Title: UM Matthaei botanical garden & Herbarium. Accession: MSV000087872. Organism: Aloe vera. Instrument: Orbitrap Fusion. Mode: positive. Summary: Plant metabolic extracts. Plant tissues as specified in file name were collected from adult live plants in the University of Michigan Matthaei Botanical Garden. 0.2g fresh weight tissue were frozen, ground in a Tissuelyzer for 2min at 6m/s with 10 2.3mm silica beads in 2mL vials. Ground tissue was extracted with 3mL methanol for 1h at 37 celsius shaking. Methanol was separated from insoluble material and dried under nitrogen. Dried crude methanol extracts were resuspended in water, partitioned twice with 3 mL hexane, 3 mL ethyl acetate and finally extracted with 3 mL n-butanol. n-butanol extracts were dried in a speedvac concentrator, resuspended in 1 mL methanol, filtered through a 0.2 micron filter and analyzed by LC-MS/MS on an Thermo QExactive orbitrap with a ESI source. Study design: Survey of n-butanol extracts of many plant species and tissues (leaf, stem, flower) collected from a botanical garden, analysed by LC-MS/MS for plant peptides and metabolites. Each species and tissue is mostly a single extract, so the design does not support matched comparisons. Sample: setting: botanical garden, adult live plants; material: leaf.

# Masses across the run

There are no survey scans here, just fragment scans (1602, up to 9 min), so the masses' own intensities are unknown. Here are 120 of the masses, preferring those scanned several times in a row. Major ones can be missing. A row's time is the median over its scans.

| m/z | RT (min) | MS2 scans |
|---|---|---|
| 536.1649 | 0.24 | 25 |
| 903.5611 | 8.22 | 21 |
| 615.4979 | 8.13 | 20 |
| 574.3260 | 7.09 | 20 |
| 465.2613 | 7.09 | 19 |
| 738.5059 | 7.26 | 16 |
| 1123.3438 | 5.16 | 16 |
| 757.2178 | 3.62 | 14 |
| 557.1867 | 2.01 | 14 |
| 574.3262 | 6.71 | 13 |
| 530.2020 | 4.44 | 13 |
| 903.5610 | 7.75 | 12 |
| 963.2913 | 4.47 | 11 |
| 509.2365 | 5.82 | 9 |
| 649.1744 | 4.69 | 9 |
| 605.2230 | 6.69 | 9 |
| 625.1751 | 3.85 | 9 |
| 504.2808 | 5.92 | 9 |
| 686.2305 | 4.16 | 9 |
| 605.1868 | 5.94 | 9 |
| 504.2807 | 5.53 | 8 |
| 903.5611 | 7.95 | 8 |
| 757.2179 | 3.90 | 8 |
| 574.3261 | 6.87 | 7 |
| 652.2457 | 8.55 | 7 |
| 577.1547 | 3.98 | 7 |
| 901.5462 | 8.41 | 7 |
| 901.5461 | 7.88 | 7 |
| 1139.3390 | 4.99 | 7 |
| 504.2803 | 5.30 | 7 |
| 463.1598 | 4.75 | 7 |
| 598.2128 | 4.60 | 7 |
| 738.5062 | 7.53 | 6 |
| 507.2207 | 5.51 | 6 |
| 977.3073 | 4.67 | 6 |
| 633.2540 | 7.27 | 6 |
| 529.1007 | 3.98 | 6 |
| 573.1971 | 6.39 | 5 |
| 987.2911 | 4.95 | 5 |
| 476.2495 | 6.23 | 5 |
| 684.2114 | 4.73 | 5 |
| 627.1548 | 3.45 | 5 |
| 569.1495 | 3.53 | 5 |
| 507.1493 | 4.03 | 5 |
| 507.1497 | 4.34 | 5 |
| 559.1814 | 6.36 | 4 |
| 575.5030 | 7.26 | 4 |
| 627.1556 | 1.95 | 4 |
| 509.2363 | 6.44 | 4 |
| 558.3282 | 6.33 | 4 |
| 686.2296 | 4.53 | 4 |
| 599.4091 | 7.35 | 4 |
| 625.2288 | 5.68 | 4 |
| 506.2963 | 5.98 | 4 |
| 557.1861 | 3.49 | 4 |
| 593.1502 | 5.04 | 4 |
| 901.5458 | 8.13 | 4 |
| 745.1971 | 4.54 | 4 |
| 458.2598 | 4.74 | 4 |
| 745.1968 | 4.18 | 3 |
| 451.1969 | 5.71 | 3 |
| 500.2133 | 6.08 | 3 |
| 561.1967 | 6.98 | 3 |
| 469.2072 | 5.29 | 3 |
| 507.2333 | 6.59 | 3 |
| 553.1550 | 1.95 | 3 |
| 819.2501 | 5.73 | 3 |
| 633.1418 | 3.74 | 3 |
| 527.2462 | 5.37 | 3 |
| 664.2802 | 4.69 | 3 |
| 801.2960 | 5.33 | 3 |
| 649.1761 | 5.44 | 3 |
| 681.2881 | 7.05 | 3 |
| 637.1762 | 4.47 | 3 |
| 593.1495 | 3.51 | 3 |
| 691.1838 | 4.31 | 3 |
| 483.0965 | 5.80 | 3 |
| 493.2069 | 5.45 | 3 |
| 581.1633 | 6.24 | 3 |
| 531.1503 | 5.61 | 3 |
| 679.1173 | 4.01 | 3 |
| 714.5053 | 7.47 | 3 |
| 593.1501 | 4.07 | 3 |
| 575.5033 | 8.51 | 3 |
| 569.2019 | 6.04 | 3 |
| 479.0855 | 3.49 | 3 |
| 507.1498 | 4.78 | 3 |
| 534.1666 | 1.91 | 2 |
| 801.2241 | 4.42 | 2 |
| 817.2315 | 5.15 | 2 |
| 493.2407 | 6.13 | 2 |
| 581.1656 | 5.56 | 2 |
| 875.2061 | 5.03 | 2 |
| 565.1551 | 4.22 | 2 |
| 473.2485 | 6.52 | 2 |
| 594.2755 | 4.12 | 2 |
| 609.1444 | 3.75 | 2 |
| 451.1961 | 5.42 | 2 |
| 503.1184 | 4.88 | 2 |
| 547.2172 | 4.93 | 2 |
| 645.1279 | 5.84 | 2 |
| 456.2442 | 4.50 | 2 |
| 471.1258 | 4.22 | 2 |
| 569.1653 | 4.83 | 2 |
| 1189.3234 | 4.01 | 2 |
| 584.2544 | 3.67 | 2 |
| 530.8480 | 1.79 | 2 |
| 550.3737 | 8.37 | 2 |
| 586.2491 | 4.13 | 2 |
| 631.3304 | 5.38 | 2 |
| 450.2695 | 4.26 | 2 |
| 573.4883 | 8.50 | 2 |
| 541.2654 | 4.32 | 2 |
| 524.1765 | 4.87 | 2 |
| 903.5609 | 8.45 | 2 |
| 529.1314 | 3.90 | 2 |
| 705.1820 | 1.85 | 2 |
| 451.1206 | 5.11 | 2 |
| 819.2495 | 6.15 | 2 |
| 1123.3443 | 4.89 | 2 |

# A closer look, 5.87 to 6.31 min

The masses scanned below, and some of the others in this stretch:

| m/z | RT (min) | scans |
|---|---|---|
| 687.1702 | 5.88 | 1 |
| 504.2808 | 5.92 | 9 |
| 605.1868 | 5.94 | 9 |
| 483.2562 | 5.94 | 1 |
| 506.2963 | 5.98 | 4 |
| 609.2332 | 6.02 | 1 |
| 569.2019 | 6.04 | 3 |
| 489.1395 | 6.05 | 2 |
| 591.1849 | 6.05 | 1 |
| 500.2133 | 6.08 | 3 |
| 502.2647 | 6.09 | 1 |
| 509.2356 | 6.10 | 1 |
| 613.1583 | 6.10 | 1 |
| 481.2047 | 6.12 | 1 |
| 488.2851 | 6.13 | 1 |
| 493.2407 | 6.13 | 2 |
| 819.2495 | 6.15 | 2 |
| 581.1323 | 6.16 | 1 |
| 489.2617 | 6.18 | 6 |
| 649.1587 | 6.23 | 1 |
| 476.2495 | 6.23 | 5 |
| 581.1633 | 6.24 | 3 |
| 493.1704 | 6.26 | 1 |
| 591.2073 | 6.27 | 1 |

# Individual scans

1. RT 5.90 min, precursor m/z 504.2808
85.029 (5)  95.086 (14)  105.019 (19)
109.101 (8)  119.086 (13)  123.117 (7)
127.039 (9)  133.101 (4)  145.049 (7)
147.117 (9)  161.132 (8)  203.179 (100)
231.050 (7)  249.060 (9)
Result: Likely formula C24H38O10 ([M+NH4]+, ion C24H42NO10+). Confidence 0.99. Class: Prenol lipids.
Peaks: 249.060 = C9H13O8+; 231.050 = C9H11O7+; 203.179 = C15H23+; 161.132 = C12H17+; 147.117 = C11H15+; 145.049 = C6H9O4+; 133.101 = C10H13+; 127.039 = C6H7O3+; 123.117 = C9H15+; 119.086 = C9H11+; 109.101 = C8H13+; 105.019 = C3H5O4+; 95.086 = C7H11+; 85.029 = C4H5O2+

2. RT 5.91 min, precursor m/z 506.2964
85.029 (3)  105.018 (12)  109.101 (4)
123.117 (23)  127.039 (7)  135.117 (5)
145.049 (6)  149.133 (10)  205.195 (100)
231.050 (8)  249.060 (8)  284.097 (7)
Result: Likely formula C24H40O10 ([M+NH4]+, ion C24H44NO10+). Confidence 0.99.
Peaks: 284.097 = C9H18NO9+; 249.060 = C9H13O8+; 231.050 = C9H11O7+; 205.195 = C15H25+; 149.133 = C11H17+; 145.049 = C6H9O4+; 135.117 = C10H15+; 127.039 = C6H7O3+; 123.117 = C9H15+; 105.018 = C3H5O4+

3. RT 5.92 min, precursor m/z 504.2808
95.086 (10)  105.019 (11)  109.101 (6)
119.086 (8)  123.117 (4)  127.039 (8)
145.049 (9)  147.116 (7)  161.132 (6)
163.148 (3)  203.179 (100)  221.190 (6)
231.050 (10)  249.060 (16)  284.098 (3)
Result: Likely formula C24H38O10 ([M+NH4]+, ion C24H42NO10+). Confidence 0.98.
Peaks: 249.060 = C9H13O8+; 231.050 = C9H11O7+; 221.190 = C15H25O+; 203.179 = C15H23+; 161.132 = C12H17+; 147.116 = C11H15+; 145.049 = C6H9O4+; 127.039 = C6H7O3+; 119.086 = C9H11+; 109.101 = C8H13+; 105.019 = C3H5O4+; 95.086 = C7H11+

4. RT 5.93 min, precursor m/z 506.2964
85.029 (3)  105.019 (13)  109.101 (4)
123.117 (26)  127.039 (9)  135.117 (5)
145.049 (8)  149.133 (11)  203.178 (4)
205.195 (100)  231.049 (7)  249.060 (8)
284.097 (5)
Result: Likely formula C24H40O10 ([M+NH4]+, ion C24H44NO10+). Confidence 0.99.
Peaks: 284.097 = C9H18NO9+; 249.060 = C9H13O8+; 231.049 = C9H11O7+; 205.195 = C15H25+; 149.133 = C11H17+; 145.049 = C6H9O4+; 135.117 = C10H15+; 127.039 = C6H7O3+; 123.117 = C9H15+; 109.101 = C8H13+; 105.019 = C3H5O4+

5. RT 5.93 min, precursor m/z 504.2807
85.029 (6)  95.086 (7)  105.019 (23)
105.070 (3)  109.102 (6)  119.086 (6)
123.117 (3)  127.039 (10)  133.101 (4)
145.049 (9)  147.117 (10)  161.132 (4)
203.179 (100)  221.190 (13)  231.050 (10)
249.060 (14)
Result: Likely formula C24H38O10 ([M+NH4]+, ion C24H42NO10+). Confidence 0.95. Class: Prenol lipids.
Peaks: 249.060 = C9H13O8+; 231.050 = C9H11O7+; 221.190 = C15H25O+; 203.179 = C15H23+; 161.132 = C12H17+; 147.117 = C11H15+; 145.049 = C6H9O4+; 133.101 = C10H13+; 127.039 = C6H7O3+; 119.086 = C9H11+; 109.102 = C8H13+; 105.019 = C3H5O4+; 95.086 = C7H11+; 85.029 = C4H5O2+

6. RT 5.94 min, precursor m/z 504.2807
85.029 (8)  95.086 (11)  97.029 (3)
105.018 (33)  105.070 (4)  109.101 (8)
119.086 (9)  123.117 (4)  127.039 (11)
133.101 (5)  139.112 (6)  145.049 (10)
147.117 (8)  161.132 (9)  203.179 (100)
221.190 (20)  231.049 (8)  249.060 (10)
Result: Likely formula C24H38O10 ([M+NH4]+, ion C24H42NO10+). Confidence 0.99. Class: Prenol lipids.
Peaks: 249.060 = C9H13O8+; 231.049 = C9H11O7+; 221.190 = C15H25O+; 203.179 = C15H23+; 161.132 = C12H17+; 147.117 = C11H15+; 145.049 = C6H9O4+; 139.112 = C9H15O+; 133.101 = C10H13+; 127.039 = C6H7O3+; 119.086 = C9H11+; 109.101 = C8H13+; 105.018 = C3H5O4+; 95.086 = C7H11+; 85.029 = C4H5O2+

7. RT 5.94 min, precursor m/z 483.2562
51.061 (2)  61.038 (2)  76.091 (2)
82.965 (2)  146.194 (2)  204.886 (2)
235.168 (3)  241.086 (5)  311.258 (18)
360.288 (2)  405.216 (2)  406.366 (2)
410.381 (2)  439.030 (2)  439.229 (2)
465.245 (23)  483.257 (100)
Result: Neutral losses: H2O to 465.245. Candidate ion formulas, none certain: C23H40NaO9+, score 0.61; C20H39N2O11+, score 0.22. Top candidate: [M+Na]+ of C23H40O9. If C23H40NaO9+: assigned product ions: 465.245 C23H38NaO8+, 439.229 C21H36NaO8+, 311.258 C19H35O3+, 241.086 C15H13O3+, 235.168 C15H23O2+. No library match.

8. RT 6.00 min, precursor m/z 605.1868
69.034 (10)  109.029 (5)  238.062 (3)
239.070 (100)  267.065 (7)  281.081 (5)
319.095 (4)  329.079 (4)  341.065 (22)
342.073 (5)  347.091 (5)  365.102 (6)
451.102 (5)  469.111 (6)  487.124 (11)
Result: Likely formula C29H32O14 ([M+H]+, ion C29H33O14+). Confidence 0.84.
Peaks: 487.124 = C24H23O11+; 469.111 = C24H21O10+; 365.102 = C21H17O6+; 347.091 = C21H15O5+; 341.065 = C18H13O7+; 281.081 = C17H13O4+; 267.065 = C16H11O4+; 239.070 = C15H11O3+; 109.029 = C6H5O2+; 69.034 = C4H5O+

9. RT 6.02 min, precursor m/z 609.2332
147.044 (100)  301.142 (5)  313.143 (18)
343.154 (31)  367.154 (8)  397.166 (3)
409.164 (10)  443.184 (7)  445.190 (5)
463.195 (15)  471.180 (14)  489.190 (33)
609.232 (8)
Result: Best ion formula, uncertain: C33H37O11+. Confidence 0.67.
Peaks: 609.232 = precursor; 489.190 = C29H29O7+; 471.180 = C29H27O6+; 463.195 = C24H31O9+; 443.184 = C28H27O5+; 409.164 = C24H25O6+; 367.154 = C22H23O5+; 343.154 = C20H23O5+; 313.143 = C19H21O4+; 147.044 = C9H7O2+

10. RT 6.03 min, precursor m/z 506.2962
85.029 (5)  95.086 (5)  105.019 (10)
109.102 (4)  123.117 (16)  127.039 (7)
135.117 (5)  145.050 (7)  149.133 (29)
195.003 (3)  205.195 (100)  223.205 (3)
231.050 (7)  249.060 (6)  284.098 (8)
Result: Likely formula C24H40O10 ([M+NH4]+, ion C24H44NO10+). Confidence 0.99.
Peaks: 284.098 = C9H18NO9+; 249.060 = C9H13O8+; 231.050 = C9H11O7+; 205.195 = C15H25+; 149.133 = C11H17+; 145.050 = C6H9O4+; 135.117 = C10H15+; 127.039 = C6H7O3+; 123.117 = C9H15+; 109.102 = C8H13+; 105.019 = C3H5O4+; 95.086 = C7H11+; 85.029 = C4H5O2+

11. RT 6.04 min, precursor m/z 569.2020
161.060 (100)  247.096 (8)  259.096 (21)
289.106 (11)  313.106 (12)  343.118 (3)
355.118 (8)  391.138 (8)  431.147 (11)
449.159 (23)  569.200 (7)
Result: Candidate ion formulas, none certain: C30H33O11+, score 0.82. Top candidate: [M+H]+ of C30H32O11. If C30H33O11+: fragments: 449.159 C26H25O7+, 391.138 C20H23O8+, 355.118 C20H19O6+, 313.106 C18H17O5+, 289.106 C16H17O5+, 259.096 C15H15O4+, 247.096 C14H15O4+, 161.060 C10H9O2+. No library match.

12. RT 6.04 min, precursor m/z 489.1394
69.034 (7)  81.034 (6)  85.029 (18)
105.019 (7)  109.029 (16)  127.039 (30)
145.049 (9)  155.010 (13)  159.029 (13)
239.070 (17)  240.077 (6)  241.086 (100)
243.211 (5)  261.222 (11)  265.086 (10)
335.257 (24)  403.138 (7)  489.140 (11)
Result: Likely formula C24H24O11 ([M+H]+, ion C24H25O11+). Confidence 0.97.
Peaks: 489.140 = precursor; 403.138 = C21H23O8+; 265.086 = C17H13O3+; 241.086 = C15H13O3+; 239.070 = C15H11O3+; 159.029 = C6H7O5+; 145.049 = C6H9O4+; 127.039 = C6H7O3+; 109.029 = C6H5O2+; 105.019 = C3H5O4+; 85.029 = C4H5O2+; 81.034 = C5H5O+; 69.034 = C4H5O+

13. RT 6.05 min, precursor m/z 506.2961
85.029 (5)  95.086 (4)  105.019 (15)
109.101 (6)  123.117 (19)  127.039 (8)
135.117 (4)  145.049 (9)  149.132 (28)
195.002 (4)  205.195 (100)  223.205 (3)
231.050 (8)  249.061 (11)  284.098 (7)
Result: Likely formula C24H40O10 ([M+NH4]+, ion C24H44NO10+). Confidence 0.98.
Peaks: 284.098 = C9H18NO9+; 249.061 = C9H13O8+; 231.050 = C9H11O7+; 205.195 = C15H25+; 149.132 = C11H17+; 145.049 = C6H9O4+; 135.117 = C10H15+; 127.039 = C6H7O3+; 123.117 = C9H15+; 109.101 = C8H13+; 105.019 = C3H5O4+; 85.029 = C4H5O2+

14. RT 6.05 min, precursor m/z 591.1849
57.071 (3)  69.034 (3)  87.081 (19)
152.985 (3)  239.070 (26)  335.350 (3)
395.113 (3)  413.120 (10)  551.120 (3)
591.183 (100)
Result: Low-mass fragments fit 87.081 C5H11O+, 69.034 C4H5O+, 57.071 C4H9+. Formula: undetermined. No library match.

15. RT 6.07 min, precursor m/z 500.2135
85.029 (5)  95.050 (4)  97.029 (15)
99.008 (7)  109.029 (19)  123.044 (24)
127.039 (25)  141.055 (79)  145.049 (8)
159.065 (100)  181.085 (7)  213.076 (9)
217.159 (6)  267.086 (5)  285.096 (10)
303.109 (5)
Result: Likely formula C23H30O11 ([M+NH4]+, ion C23H34NO11+). A better scan would help confirm this. Confidence 0.75.
Peaks: 303.109 = C13H19O8+; 285.096 = C13H17O7+; 267.086 = C13H15O6+; 217.159 = C15H21O+; 213.076 = C10H13O5+; 181.085 = C10H13O3+; 159.065 = C7H11O4+; 145.049 = C6H9O4+; 141.055 = C7H9O3+; 127.039 = C6H7O3+; 123.044 = C7H7O2+; 109.029 = C6H5O2+; 99.008 = C4H3O3+; 97.029 = C5H5O2+; 85.029 = C4H5O2+

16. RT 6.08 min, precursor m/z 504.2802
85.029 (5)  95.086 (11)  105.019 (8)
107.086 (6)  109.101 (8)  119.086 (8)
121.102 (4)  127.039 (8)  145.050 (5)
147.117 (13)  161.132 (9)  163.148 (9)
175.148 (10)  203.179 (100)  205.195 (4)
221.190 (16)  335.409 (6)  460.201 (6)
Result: Likely formula C24H38O10 ([M+NH4]+, ion C24H42NO10+). Confidence 0.96. Class: Prenol lipids.
Peaks: 221.190 = C15H25O+; 205.195 = C15H25+; 203.179 = C15H23+; 175.148 = C13H19+; 163.148 = C12H19+; 161.132 = C12H17+; 147.117 = C11H15+; 145.050 = C6H9O4+; 127.039 = C6H7O3+; 121.102 = C9H13+; 119.086 = C9H11+; 109.101 = C8H13+; 107.086 = C8H11+; 105.019 = C3H5O4+; 95.086 = C7H11+; 85.029 = C4H5O2+

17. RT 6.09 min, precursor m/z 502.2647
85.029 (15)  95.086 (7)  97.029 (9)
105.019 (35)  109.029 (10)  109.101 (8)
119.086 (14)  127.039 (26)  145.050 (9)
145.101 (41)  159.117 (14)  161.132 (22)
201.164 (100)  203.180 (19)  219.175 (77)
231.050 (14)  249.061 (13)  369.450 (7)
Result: Likely formula C24H36O10 ([M+NH4]+, ion C24H40NO10+). Confidence 0.95.
Peaks: 249.061 = C9H13O8+; 231.050 = C9H11O7+; 219.175 = C15H23O+; 203.180 = C15H23+; 201.164 = C15H21+; 161.132 = C12H17+; 159.117 = C12H15+; 145.101 = C11H13+; 145.050 = C6H9O4+; 127.039 = C6H7O3+; 119.086 = C9H11+; 109.101 = C8H13+; 109.029 = C6H5O2+; 105.019 = C3H5O4+; 97.029 = C5H5O2+; 95.086 = C7H11+; 85.029 = C4H5O2+

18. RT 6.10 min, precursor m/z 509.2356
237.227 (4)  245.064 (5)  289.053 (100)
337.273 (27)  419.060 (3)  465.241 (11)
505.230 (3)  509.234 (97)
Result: Likely formula C24H38O10 ([M+Na]+, ion C24H38NaO10+). Confidence 0.97.
Peaks: 509.234 = precursor; 289.053 = C9H14NaO9+; 245.064 = C8H14NaO7+

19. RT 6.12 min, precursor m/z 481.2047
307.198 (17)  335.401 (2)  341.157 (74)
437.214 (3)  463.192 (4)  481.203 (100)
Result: Candidate ion formulas, none certain: C26H27F2N4O3+, score 0.25. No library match.

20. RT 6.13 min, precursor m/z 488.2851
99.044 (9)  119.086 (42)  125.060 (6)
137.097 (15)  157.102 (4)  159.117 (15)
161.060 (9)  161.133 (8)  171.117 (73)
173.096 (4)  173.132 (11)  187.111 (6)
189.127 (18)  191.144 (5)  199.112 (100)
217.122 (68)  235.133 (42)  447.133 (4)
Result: Best ion formula, uncertain: C24H42NO9+. Confidence 0.63.
Peaks: 235.133 = C14H19O3+; 217.122 = C14H17O2+; 199.112 = C14H15O+; 191.144 = C13H19O+; 189.127 = C13H17O+; 187.111 = C13H15O+; 173.132 = C13H17+; 173.096 = C12H13O+; 171.117 = C13H15+; 161.133 = C12H17+; 161.060 = C10H9O2+; 159.117 = C12H15+; 137.097 = C9H13O+; 125.060 = C7H9O2+; 119.086 = C9H11+; 99.044 = C5H7O2+

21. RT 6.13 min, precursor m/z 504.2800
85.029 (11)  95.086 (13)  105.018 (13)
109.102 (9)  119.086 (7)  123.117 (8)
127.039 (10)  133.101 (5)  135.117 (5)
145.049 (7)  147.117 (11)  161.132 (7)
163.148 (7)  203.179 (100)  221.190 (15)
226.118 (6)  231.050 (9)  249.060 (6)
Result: Likely formula C24H38O10 ([M+NH4]+, ion C24H42NO10+). Confidence 0.97. Class: Prenol lipids.
Peaks: 249.060 = C9H13O8+; 231.050 = C9H11O7+; 221.190 = C15H25O+; 203.179 = C15H23+; 163.148 = C12H19+; 161.132 = C12H17+; 147.117 = C11H15+; 145.049 = C6H9O4+; 135.117 = C10H15+; 133.101 = C10H13+; 127.039 = C6H7O3+; 123.117 = C9H15+; 119.086 = C9H11+; 109.102 = C8H13+; 105.018 = C3H5O4+; 95.086 = C7H11+; 85.029 = C4H5O2+

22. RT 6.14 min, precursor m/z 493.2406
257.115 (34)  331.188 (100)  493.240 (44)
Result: Best ion formula, uncertain: C24H38NaO9+. Confidence 0.83.
Peaks: 493.240 = precursor; 331.188 = C18H28NaO4+; 257.115 = C14H18NaO3+

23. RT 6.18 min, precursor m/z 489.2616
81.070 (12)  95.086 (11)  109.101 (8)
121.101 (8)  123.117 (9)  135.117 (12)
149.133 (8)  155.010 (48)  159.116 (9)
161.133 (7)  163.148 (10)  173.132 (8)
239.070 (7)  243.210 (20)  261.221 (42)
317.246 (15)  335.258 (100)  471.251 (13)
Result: Best ion formula, uncertain: C24H42O8P+. Confidence 0.79. Class: Glycerophospholipids.
Peaks: 471.251 = C24H40O7P+; 335.258 = C21H35O3+; 317.246 = C21H33O2+; 261.221 = C18H29O+; 243.210 = C18H27+; 239.070 = C15H11O3+; 173.132 = C13H17+; 163.148 = C12H19+; 161.133 = C12H17+; 159.116 = C12H15+; 155.010 = C3H8O5P+; 149.133 = C11H17+; 135.117 = C10H15+; 123.117 = C9H15+; 121.101 = C9H13+; 109.101 = C8H13+; 95.086 = C7H11+; 81.070 = C6H9+

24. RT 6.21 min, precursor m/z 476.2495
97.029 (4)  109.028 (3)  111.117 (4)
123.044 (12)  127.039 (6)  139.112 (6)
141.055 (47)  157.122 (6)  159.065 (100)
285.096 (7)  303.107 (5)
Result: Likely formula C22H34O10 ([M+NH4]+, ion C22H38NO10+). Confidence 0.75.
Peaks: 303.107 = C13H19O8+; 285.096 = C13H17O7+; 159.065 = C7H11O4+; 157.122 = C9H17O2+; 141.055 = C7H9O3+; 139.112 = C9H15O+; 127.039 = C6H7O3+; 123.044 = C7H7O2+; 97.029 = C5H5O2+

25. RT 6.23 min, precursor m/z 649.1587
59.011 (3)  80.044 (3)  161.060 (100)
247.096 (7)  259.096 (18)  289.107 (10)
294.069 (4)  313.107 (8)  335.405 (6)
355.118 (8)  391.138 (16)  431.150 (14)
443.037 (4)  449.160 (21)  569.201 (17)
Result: Neutral losses: SO3 to 569.201. Candidate ion formulas, none certain: C30H33O14S+, score 0.38. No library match.

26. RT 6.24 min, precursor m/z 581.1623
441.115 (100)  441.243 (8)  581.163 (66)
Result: Best ion formula, uncertain: C28H30NaO12+. Confidence 0.66.
Peaks: 581.163 = precursor; 441.115 = C21H22NaO9+

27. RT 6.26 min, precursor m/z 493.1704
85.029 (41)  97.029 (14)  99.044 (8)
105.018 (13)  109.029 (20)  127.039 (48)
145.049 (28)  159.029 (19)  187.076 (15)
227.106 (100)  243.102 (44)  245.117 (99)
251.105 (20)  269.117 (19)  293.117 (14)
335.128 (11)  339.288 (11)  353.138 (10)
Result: Composition C24H29O11+; not identified further. Confidence 0.90.
Peaks: 353.138 = C21H21O5+; 335.128 = C21H19O4+; 293.117 = C19H17O3+; 269.117 = C17H17O3+; 245.117 = C15H17O3+; 243.102 = C15H15O3+; 227.106 = C15H15O2+; 187.076 = C12H11O2+; 159.029 = C6H7O5+; 145.049 = C6H9O4+; 127.039 = C6H7O3+; 109.029 = C6H5O2+; 105.018 = C3H5O4+; 99.044 = C5H7O2+; 97.029 = C5H5O2+; 85.029 = C4H5O2+

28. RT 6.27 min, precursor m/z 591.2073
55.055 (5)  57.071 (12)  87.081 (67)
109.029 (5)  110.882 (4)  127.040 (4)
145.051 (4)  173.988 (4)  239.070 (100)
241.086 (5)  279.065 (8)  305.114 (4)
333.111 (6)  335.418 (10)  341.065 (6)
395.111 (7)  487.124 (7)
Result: Best ion formula, uncertain: C29H35O13+. Confidence 0.73.
Peaks: 487.124 = C24H23O11+; 341.065 = C18H13O7+; 333.111 = C21H17O4+; 279.065 = C17H11O4+; 241.086 = C15H13O3+; 239.070 = C15H11O3+; 127.040 = C6H7O3+; 109.029 = C6H5O2+; 87.081 = C5H11O+; 57.071 = C4H9+; 55.055 = C4H7+

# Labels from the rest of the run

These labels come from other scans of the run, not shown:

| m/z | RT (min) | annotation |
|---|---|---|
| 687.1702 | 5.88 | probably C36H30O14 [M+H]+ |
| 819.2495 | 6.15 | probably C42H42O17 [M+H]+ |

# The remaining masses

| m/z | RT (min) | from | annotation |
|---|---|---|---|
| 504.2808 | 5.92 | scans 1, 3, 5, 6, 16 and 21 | probably C24H38O10 [M+NH4]+ |
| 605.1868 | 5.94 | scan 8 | probably C29H32O14 [M+H]+ |
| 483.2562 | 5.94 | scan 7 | unassigned |
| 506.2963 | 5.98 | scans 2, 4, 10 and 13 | probably C24H40O10 [M+NH4]+ |
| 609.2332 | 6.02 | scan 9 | tentatively C33H37O11+ |
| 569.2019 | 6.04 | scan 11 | unassigned |
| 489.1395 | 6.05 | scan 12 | probably C24H24O11 [M+H]+ |
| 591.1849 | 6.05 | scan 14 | unassigned |
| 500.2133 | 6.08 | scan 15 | probably C23H30O11 [M+NH4]+ |
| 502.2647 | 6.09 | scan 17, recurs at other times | probably C24H36O10 [M+NH4]+ (perhaps background, or a peak's tail) |
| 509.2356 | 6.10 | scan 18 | probably C24H38O10 [M+Na]+ |
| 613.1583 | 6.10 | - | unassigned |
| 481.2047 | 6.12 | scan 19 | unassigned |
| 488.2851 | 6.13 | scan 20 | tentatively C24H42NO9+ |
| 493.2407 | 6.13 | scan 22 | tentatively C24H38NaO9+ |
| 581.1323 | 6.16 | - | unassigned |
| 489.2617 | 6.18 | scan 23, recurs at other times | tentatively C24H42O8P+ (perhaps background, or a peak's tail) |
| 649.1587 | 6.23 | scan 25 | unassigned |
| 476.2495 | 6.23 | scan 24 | probably C22H34O10 [M+NH4]+ |
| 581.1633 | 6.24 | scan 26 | tentatively C28H30NaO12+ |
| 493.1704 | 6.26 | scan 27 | C24H29O11+ |
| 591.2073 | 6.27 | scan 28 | tentatively C29H35O13+ |